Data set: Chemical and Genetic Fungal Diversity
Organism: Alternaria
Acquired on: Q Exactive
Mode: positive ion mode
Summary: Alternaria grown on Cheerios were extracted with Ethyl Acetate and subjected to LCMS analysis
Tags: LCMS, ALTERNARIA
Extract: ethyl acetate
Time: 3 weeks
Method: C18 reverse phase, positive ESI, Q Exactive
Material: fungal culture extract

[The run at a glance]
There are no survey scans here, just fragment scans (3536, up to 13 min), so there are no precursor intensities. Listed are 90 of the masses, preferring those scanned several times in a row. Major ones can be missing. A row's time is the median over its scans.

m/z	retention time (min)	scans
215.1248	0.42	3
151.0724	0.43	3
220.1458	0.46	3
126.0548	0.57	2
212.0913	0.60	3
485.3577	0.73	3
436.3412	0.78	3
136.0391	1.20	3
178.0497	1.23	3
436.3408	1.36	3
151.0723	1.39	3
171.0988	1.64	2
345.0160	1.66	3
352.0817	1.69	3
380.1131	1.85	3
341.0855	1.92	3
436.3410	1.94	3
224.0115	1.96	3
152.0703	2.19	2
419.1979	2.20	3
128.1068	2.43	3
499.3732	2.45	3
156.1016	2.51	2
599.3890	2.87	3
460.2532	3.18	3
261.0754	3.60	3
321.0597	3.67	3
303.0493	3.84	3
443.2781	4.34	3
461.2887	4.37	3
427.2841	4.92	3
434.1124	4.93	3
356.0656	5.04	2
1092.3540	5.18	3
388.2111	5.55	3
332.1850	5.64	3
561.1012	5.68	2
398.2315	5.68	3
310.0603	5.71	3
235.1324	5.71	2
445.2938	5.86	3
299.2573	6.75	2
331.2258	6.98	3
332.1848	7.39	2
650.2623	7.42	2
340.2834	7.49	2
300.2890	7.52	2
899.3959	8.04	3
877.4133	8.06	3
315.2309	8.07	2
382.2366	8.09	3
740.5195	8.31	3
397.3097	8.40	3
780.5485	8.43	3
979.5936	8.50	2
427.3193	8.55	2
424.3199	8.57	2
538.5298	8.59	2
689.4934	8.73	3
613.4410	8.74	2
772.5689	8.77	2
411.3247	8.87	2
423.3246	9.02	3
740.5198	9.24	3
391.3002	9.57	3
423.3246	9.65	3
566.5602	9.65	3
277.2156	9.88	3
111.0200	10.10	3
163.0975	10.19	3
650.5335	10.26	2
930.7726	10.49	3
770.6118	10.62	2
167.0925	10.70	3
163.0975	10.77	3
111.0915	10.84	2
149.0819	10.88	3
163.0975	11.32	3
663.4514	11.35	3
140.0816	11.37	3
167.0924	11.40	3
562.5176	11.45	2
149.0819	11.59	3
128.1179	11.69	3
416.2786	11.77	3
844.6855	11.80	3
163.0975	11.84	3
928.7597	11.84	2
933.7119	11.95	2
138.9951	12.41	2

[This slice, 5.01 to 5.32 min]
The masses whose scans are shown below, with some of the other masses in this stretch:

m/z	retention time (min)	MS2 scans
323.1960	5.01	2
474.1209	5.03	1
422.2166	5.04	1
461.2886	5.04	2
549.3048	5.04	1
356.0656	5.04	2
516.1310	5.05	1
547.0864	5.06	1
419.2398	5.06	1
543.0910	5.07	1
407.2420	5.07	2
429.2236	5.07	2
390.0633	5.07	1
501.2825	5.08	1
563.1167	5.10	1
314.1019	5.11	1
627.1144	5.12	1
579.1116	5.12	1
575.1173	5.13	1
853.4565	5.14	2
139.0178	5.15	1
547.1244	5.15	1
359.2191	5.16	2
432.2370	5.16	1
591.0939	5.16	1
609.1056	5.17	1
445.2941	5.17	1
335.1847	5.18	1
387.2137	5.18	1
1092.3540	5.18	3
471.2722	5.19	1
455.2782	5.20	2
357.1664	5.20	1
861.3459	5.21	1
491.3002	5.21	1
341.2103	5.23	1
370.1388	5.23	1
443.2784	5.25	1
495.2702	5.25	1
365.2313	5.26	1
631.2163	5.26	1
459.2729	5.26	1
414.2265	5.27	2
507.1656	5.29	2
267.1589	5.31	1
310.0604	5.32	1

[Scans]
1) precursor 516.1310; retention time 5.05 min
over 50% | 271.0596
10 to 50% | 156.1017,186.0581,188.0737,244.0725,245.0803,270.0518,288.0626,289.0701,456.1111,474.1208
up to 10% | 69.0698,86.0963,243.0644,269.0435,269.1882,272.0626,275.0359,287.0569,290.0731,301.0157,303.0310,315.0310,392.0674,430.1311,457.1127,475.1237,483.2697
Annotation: Losses from the precursor: C2H2O to 474.1208, C2H4O2 to 456.1111. Tentative formulas, best first: C25H26NO9S+, score 0.70. Assuming C25H26NO9S+: assigned product ions: 474.1208 C23H24NO8S+, 456.1111 C23H22NO7S+, 430.1311 C22H24NO6S+, 315.0310 C16H11O5S+, 289.0701 C15H13O6+, 271.0596 C15H11O5+, 269.0435 C15H9O5+, 245.0803 C14H13O4+, 243.0644 C14H11O4+, 188.0737 C8H14NO2S+, 186.0581 C8H12NO2S+, 156.1017 C8H14NO2+, 86.0963 C5H12N+, 69.0698 C5H9+. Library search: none.

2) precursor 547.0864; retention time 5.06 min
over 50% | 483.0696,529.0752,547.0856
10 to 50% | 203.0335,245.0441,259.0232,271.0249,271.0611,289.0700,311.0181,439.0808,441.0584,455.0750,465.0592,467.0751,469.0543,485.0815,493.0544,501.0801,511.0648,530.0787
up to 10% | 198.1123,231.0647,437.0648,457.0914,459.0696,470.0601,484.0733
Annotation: Likely formula C28H18O12 ([M+H]+, ion C28H19O12+). Confidence 0.80.
Peak formulas, by exact mass:
  547.0856 precursor
  529.0752 C28H17O11+ loss of H2O
  511.0648 C28H15O10+ loss of 2 H2O
  501.0801 C27H17O10+ loss of CH2O2
  483.0696 C27H15O9+ loss of CH2O2 + H2O
  467.0751 C27H15O8+ loss of CH4O4
  459.0696 C25H15O9+ loss of C3H4O3
  457.0914 C26H17O8+ loss of C2H2O4
  455.0750 C26H15O8+ loss of C2H4O4
  441.0584 C25H13O8+ loss of C3H6O4
  439.0808 C26H15O7+ loss of C2H4O5
  259.0232 C13H7O6+
  245.0441 C13H9O5+
  231.0647 C13H11O4+
  203.0335 C11H7O4+

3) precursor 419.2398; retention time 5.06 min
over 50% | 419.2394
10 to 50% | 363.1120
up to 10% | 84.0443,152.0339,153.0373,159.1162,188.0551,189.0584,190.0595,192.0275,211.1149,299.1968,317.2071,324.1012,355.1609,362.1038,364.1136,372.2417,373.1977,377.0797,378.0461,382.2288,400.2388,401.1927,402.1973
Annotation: Likely formula C22H36O6 ([M+Na]+, ion C22H36NaO6+).

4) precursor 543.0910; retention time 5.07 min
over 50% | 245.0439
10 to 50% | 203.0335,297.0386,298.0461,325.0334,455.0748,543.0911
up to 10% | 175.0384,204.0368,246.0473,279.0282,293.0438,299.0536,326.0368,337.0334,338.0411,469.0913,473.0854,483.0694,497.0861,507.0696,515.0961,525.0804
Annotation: Likely formula C29H18O11 ([M+H]+, ion C29H19O11+). Confidence 0.89.
Peak formulas, by exact mass:
  543.0911 precursor
  525.0804 C29H17O10+ loss of H2O
  515.0961 C28H19O10+ loss of CO
  497.0861 C28H17O9+ loss of CH2O2
  483.0694 C27H15O9+ loss of C2H4O2
  473.0854 C26H17O9+ loss of C3H2O2
  455.0748 C26H15O8+ loss of C3H4O3
  325.0334 C17H9O7+
  299.0536 C16H11O6+
  298.0461 C16H10O6+•
  297.0386 C16H9O6+
  245.0439 C13H9O5+
  203.0335 C11H7O4+
  175.0384 C10H7O3+

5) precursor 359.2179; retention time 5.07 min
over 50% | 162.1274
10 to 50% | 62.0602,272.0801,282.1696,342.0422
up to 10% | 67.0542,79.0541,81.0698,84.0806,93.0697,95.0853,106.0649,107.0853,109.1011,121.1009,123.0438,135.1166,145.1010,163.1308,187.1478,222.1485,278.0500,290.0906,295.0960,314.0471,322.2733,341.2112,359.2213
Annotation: Best ion formula, uncertain: C17H31N2O6+. This scan alone may not settle the call. Confidence 0.71.
Peak formulas, by exact mass:
  282.1696 C15H24NO4+ loss of C2H7NO2
  222.1485 C13H20NO2+ loss of C4H11NO4
  187.1478 C14H19+
  162.1274 C11H16N+ loss of C6H15NO6
  145.1010 C11H13+
  135.1166 C10H15+
  123.0438 C7H7O2+
  121.1009 C9H13+
  109.1011 C8H13+
  107.0853 C8H11+
  106.0649 C7H8N+
  95.0853 C7H11+
  93.0697 C7H9+
  84.0806 C5H10N+
  81.0698 C6H9+
  79.0541 C6H7+
  67.0542 C5H7+
  62.0602 C2H8NO+

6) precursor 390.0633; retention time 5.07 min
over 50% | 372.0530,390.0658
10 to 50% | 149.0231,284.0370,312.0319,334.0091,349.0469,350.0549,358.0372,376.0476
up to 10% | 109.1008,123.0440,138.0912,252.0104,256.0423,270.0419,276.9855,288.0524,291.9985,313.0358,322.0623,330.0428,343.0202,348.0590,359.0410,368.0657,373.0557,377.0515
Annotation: Losses from the precursor: H2O to 372.0530, CH4O to 358.0372. By mass alone: 138.0912 C8H12NO+, 123.0440 C7H7O2+. Tentative formulas, best first: C18H16NO7S+, score 0.42. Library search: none.

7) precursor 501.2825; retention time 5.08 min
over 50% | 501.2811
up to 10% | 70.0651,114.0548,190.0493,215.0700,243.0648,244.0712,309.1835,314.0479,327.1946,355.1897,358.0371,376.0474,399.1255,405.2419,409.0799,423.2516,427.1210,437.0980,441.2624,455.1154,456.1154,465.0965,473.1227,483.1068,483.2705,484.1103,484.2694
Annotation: Losses from the precursor: C2H4O2 to 441.2624. By mass alone: 114.0548 C5H8NO2+, 70.0651 C4H8N+. No formula scored well. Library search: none.

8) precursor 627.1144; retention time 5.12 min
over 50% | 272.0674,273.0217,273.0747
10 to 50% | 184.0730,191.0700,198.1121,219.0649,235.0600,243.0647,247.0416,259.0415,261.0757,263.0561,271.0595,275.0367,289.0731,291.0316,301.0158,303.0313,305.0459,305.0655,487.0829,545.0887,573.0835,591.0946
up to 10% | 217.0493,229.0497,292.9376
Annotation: Best ion formula, uncertain: C30H27O13S+. Another ion of the same compound would help confirm this. Confidence 0.80.
Peak formulas, by exact mass:
  591.0946 C30H23O11S+ loss of 2 H2O
  573.0835 C30H21O10S+ loss of 3 H2O
  545.0887 C29H21O9S+
  487.0829 C27H19O7S+ loss of C3H8O6
  305.0655 C15H13O7+
  303.0313 C15H11O5S+
  301.0158 C15H9O5S+
  291.0316 C14H11O5S+
  289.0731 C12H17O6S+
  275.0367 C14H11O4S+
  273.0747 C15H13O5+
  273.0217 C14H9O4S+
  272.0674 C15H12O5+•
  271.0595 C15H11O5+
  261.0757 C14H13O5+
  259.0415 C14H11O3S+
  247.0416 C13H11O3S+
  243.0647 C14H11O4+
  235.0600 C12H11O5+
  229.0497 C13H9O4+
  219.0649 C12H11O4+
  217.0493 C12H9O4+
  191.0700 C11H11O3+

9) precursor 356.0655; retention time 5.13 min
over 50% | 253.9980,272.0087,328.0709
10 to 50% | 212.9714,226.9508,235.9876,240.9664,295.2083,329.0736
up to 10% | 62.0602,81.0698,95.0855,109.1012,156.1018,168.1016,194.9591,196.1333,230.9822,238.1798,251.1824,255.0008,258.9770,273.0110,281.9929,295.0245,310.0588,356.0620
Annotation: Losses from the precursor: CO to 328.0709. No formula scored well. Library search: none.

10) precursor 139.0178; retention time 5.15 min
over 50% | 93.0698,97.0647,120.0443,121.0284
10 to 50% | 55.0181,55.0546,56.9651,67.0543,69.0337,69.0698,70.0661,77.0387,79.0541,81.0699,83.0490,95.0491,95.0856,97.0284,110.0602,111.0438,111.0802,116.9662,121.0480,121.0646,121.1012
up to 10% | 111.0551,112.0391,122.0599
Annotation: Probably not a sample metabolite as such: calcium adduct ion, CaC4H7N2O+. This scan alone may not settle the call. Confidence 0.77.

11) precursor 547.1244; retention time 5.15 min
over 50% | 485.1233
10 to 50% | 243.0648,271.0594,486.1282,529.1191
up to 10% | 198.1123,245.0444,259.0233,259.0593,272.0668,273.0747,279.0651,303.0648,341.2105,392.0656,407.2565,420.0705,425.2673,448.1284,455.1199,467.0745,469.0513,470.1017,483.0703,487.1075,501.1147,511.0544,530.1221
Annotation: Likely formula C29H22O11 ([M+H]+, ion C29H23O11+). Confidence 0.79.
Peak formulas, by exact mass:
  485.1233 C28H21O8+ loss of CH2O3
  483.0703 C27H15O9+
  467.0745 C27H15O8+
  273.0747 C15H13O5+
  271.0594 C15H11O5+
  243.0648 C14H11O4+

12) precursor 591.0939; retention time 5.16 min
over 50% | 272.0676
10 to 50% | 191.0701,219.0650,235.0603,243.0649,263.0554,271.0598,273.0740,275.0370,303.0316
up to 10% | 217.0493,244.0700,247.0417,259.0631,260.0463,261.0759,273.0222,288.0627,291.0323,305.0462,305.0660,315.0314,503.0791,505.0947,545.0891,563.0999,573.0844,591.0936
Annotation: Best ion formula, uncertain: C30H23O11S+. Confidence 0.77.
Peak formulas, by exact mass:
  591.0936 precursor
  573.0844 C30H21O10S+ loss of H2O
  563.0999 C29H23O10S+ loss of CO
  545.0891 C29H21O9S+ loss of CH2O2
  505.0947 C27H21O8S+ loss of C3H2O3
  503.0791 C27H19O8S+ loss of C3H4O3
  305.0660 C15H13O7+
  305.0462 C15H13O5S+
  303.0316 C15H11O5S+
  275.0370 C14H11O4S+
  272.0676 C15H12O5+•
  271.0598 C15H11O5+
  263.0554 C13H11O6+
  261.0759 C14H13O5+
  247.0417 C13H11O3S+
  243.0649 C14H11O4+
  235.0603 C12H11O5+
  219.0650 C12H11O4+
  217.0493 C12H9O4+
  191.0701 C11H11O3+

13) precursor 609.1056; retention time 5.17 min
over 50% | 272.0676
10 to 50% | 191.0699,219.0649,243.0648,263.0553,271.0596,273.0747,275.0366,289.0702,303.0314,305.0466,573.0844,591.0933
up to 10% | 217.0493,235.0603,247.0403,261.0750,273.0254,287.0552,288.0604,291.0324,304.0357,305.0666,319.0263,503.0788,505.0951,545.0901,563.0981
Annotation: Likely formula C30H24O12S ([M+H]+, ion C30H25O12S+). Confidence 0.93.
Peak formulas, by exact mass:
  591.0933 C30H23O11S+ loss of H2O
  573.0844 C30H21O10S+ loss of 2 H2O
  563.0981 C29H23O10S+ loss of CH2O2
  545.0901 C29H21O9S+ loss of CH2O2 + H2O
  505.0951 C27H21O8S+ loss of C3H4O4
  503.0788 C27H19O8S+ loss of C3H6O4
  319.0263 C15H11O6S+
  305.0466 C15H13O5S+
  303.0314 C15H11O5S+
  291.0324 C14H11O5S+
  289.0702 C15H13O6+
  287.0552 C15H11O6+
  275.0366 C14H11O4S+
  273.0747 C15H13O5+
  272.0676 C15H12O5+•
  271.0596 C15H11O5+
  263.0553 C13H11O6+
  261.0750 C14H13O5+
  243.0648 C14H11O4+
  235.0603 C12H11O5+
  219.0649 C12H11O4+
  217.0493 C12H9O4+
  191.0699 C11H11O3+

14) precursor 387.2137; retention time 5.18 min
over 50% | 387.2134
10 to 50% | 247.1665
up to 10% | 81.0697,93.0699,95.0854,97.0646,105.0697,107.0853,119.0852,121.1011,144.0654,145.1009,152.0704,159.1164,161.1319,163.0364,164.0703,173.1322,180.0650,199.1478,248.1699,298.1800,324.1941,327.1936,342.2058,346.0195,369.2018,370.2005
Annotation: Likely formula C21H32O5 ([M+Na]+, ion C21H32NaO5+). Confidence 0.75.
Peak formulas, by exact mass:
  387.2134 precursor
  369.2018 C21H30NaO4+ loss of H2O
  247.1665 C14H24NaO2+ loss of C7H8O3
  199.1478 C15H19+ loss of C6H13NaO5
  173.1322 C13H17+
  163.0364 C7H8NaO3+
  161.1319 C12H17+
  159.1164 C12H15+
  145.1009 C11H13+
  121.1011 C9H13+
  119.0852 C9H11+
  107.0853 C8H11+
  105.0697 C8H9+
  97.0646 C6H9O+
  95.0854 C7H11+
  93.0699 C7H9+
  81.0697 C6H9+

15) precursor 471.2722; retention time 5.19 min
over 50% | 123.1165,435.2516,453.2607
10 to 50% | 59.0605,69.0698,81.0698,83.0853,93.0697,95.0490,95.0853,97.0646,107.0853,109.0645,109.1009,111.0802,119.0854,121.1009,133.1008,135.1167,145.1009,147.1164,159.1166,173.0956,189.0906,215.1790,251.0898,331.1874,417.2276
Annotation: The ion is C28H39O6+. Confidence 0.97.
Peak formulas, by exact mass:
  435.2516 C28H35O4+ loss of 2 H2O
  417.2276 C24H33O6+ loss of C4H6
  215.1790 C16H23+
  189.0906 C12H13O2+
  173.0956 C12H13O+
  159.1166 C12H15+
  147.1164 C11H15+
  145.1009 C11H13+
  135.1167 C10H15+
  133.1008 C10H13+
  123.1165 C9H15+
  121.1009 C9H13+
  119.0854 C9H11+
  111.0802 C7H11O+
  109.1009 C8H13+
  109.0645 C7H9O+
  107.0853 C8H11+
  97.0646 C6H9O+
  95.0853 C7H11+
  95.0490 C6H7O+
  93.0697 C7H9+
  83.0853 C6H11+
  81.0698 C6H9+
  69.0698 C5H9+

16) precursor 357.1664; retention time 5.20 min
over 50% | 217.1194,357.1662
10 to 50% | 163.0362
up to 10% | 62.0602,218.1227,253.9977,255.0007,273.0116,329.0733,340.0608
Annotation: Likely formula C19H26O5 ([M+Na]+, ion C19H26NaO5+). Confidence 0.89.
Peak formulas, by exact mass:
  357.1662 precursor
  217.1194 C12H18NaO2+ loss of C7H8O3
  163.0362 C7H8NaO3+ loss of C12H18O2

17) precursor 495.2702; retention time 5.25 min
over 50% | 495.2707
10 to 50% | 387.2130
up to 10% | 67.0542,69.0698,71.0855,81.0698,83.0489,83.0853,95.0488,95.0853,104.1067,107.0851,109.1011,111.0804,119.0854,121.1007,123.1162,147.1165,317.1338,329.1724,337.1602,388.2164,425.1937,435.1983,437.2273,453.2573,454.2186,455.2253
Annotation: Best ion formula, uncertain: C28H40NaO6+. Confidence 0.85.
Peak formulas, by exact mass:
  495.2707 precursor
  437.2273 C25H34NaO5+ loss of C3H6O
  425.1937 C23H30NaO6+ loss of C5H10
  387.2130 C21H32NaO5+ loss of C7H8O
  337.1602 C16H26NaO6+ loss of C12H14
  329.1724 C18H26NaO4+ loss of C10H14O2
  147.1165 C11H15+
  123.1162 C9H15+
  121.1007 C9H13+
  119.0854 C9H11+
  111.0804 C7H11O+
  109.1011 C8H13+
  107.0851 C8H11+
  95.0853 C7H11+
  95.0488 C6H7O+
  83.0853 C6H11+
  83.0489 C5H7O+
  81.0698 C6H9+
  71.0855 C5H11+
  69.0698 C5H9+
  67.0542 C5H7+
Ranked candidates for C28H40O6 [M+Na]+:
  Macrocarpal B, CC(C)CC(c1c(O)c(C=O)c(O)c(C=O)c1O)C1(C)CCC2C1C1C(CCC2(C)O)C1(C)C (15%)
  Macrocarpal K, C=C1CCC(C(CC(C)C)c2c(O)c(C=O)c(O)c(C=O)c2O)C2(C)CCC(C(C)(C)O)CC12 (4%)
  Macrocarpal E, CC(C)CC(c1c(O)c(C=O)c(O)c(C=O)c1O)C1CCC(C)C2=CC(C(C)(C)O)CCC21C (3%)
  CC(C)CC(c1c(O)c(C=O)c(O)c(C=O)c1O)C1CCC(C)(O)C2C3C(CCC12C)C3(C)C (3%)
  something else (75%)

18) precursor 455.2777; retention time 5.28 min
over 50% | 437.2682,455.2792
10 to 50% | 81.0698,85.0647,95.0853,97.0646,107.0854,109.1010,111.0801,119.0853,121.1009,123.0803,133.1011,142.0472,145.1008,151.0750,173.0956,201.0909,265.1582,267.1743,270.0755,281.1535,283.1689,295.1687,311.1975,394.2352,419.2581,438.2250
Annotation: Best ion formula, uncertain: C28H39O5+. Confidence 0.88.
Peak formulas, by exact mass:
  455.2792 precursor
  437.2682 C28H37O4+ loss of H2O
  419.2581 C28H35O3+ loss of 2 H2O
  295.1687 C20H23O2+ loss of C8H16O3
  283.1689 C19H23O2+ loss of C9H16O3
  281.1535 C19H21O2+ loss of C9H18O3
  267.1743 C19H23O+ loss of C9H16O4
  265.1582 C19H21O+ loss of C9H18O4
  201.0909 C13H13O2+
  173.0956 C12H13O+
  151.0750 C9H11O2+
  145.1008 C11H13+
  133.1011 C10H13+
  123.0803 C8H11O+
  121.1009 C9H13+
  119.0853 C9H11+
  111.0801 C7H11O+
  109.1010 C8H13+
  107.0854 C8H11+
  97.0646 C6H9O+
  95.0853 C7H11+
  85.0647 C5H9O+
  81.0698 C6H9+

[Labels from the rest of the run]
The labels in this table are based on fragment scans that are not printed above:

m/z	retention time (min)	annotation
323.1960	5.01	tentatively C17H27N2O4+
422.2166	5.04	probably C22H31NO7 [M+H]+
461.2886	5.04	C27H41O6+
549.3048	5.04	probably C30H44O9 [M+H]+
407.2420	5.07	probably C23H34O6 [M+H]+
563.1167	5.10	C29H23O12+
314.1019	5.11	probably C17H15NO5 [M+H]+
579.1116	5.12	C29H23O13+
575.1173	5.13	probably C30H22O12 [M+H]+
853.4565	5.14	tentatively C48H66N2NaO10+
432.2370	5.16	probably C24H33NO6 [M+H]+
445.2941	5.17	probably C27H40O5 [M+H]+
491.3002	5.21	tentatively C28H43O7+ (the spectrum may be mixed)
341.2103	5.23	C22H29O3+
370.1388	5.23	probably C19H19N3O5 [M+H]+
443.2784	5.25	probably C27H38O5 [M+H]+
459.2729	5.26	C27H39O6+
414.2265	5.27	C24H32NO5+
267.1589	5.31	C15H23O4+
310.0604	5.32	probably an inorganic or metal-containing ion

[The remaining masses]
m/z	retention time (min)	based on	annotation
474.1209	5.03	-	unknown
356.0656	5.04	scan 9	unknown
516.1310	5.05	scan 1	unknown
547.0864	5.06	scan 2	probably C28H18O12 [M+H]+
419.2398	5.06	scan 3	probably C22H36O6 [M+Na]+
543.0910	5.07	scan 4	probably C29H18O11 [M+H]+
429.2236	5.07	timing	probably [M+Na]+ of the molecule that gives 407.2420 (C23H34O6)
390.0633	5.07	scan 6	unknown
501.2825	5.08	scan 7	unknown
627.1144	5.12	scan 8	tentatively C30H27O13S+
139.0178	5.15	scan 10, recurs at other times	probably a calcium adduct ion (perhaps background, or a peak's tail)
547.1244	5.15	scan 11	probably C29H22O11 [M+H]+
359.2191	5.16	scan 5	tentatively C17H31N2O6+
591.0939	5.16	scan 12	tentatively C30H23O11S+
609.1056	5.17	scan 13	probably C30H24O12S [M+H]+
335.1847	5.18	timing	probably [M+H]+ of the molecule that gives 357.1664 (C19H26O5)
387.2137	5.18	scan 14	probably C21H32O5 [M+Na]+
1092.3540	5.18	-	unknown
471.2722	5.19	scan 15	C28H39O6+
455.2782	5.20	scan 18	tentatively C28H39O5+
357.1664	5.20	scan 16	probably C19H26O5 [M+Na]+
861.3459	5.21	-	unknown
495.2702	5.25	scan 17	tentatively C28H40NaO6+
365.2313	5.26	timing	probably [M+H]+ of the molecule that gives 387.2137 (C21H32O5)
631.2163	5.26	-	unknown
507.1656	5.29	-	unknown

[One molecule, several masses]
- At 5.07 min, 2 masses probably come from one molecule, C23H34O6: 407.2420 [M+H]+ and 429.2236 [M+Na]+.
- At 5.18 min, 2 masses probably come from one molecule, C21H32O5: 387.2137 [M+Na]+ and 365.2313 [M+H]+.
- At 5.20 min, 2 masses probably come from one molecule, C19H26O5: 357.1664 [M+Na]+ and 335.1847 [M+H]+.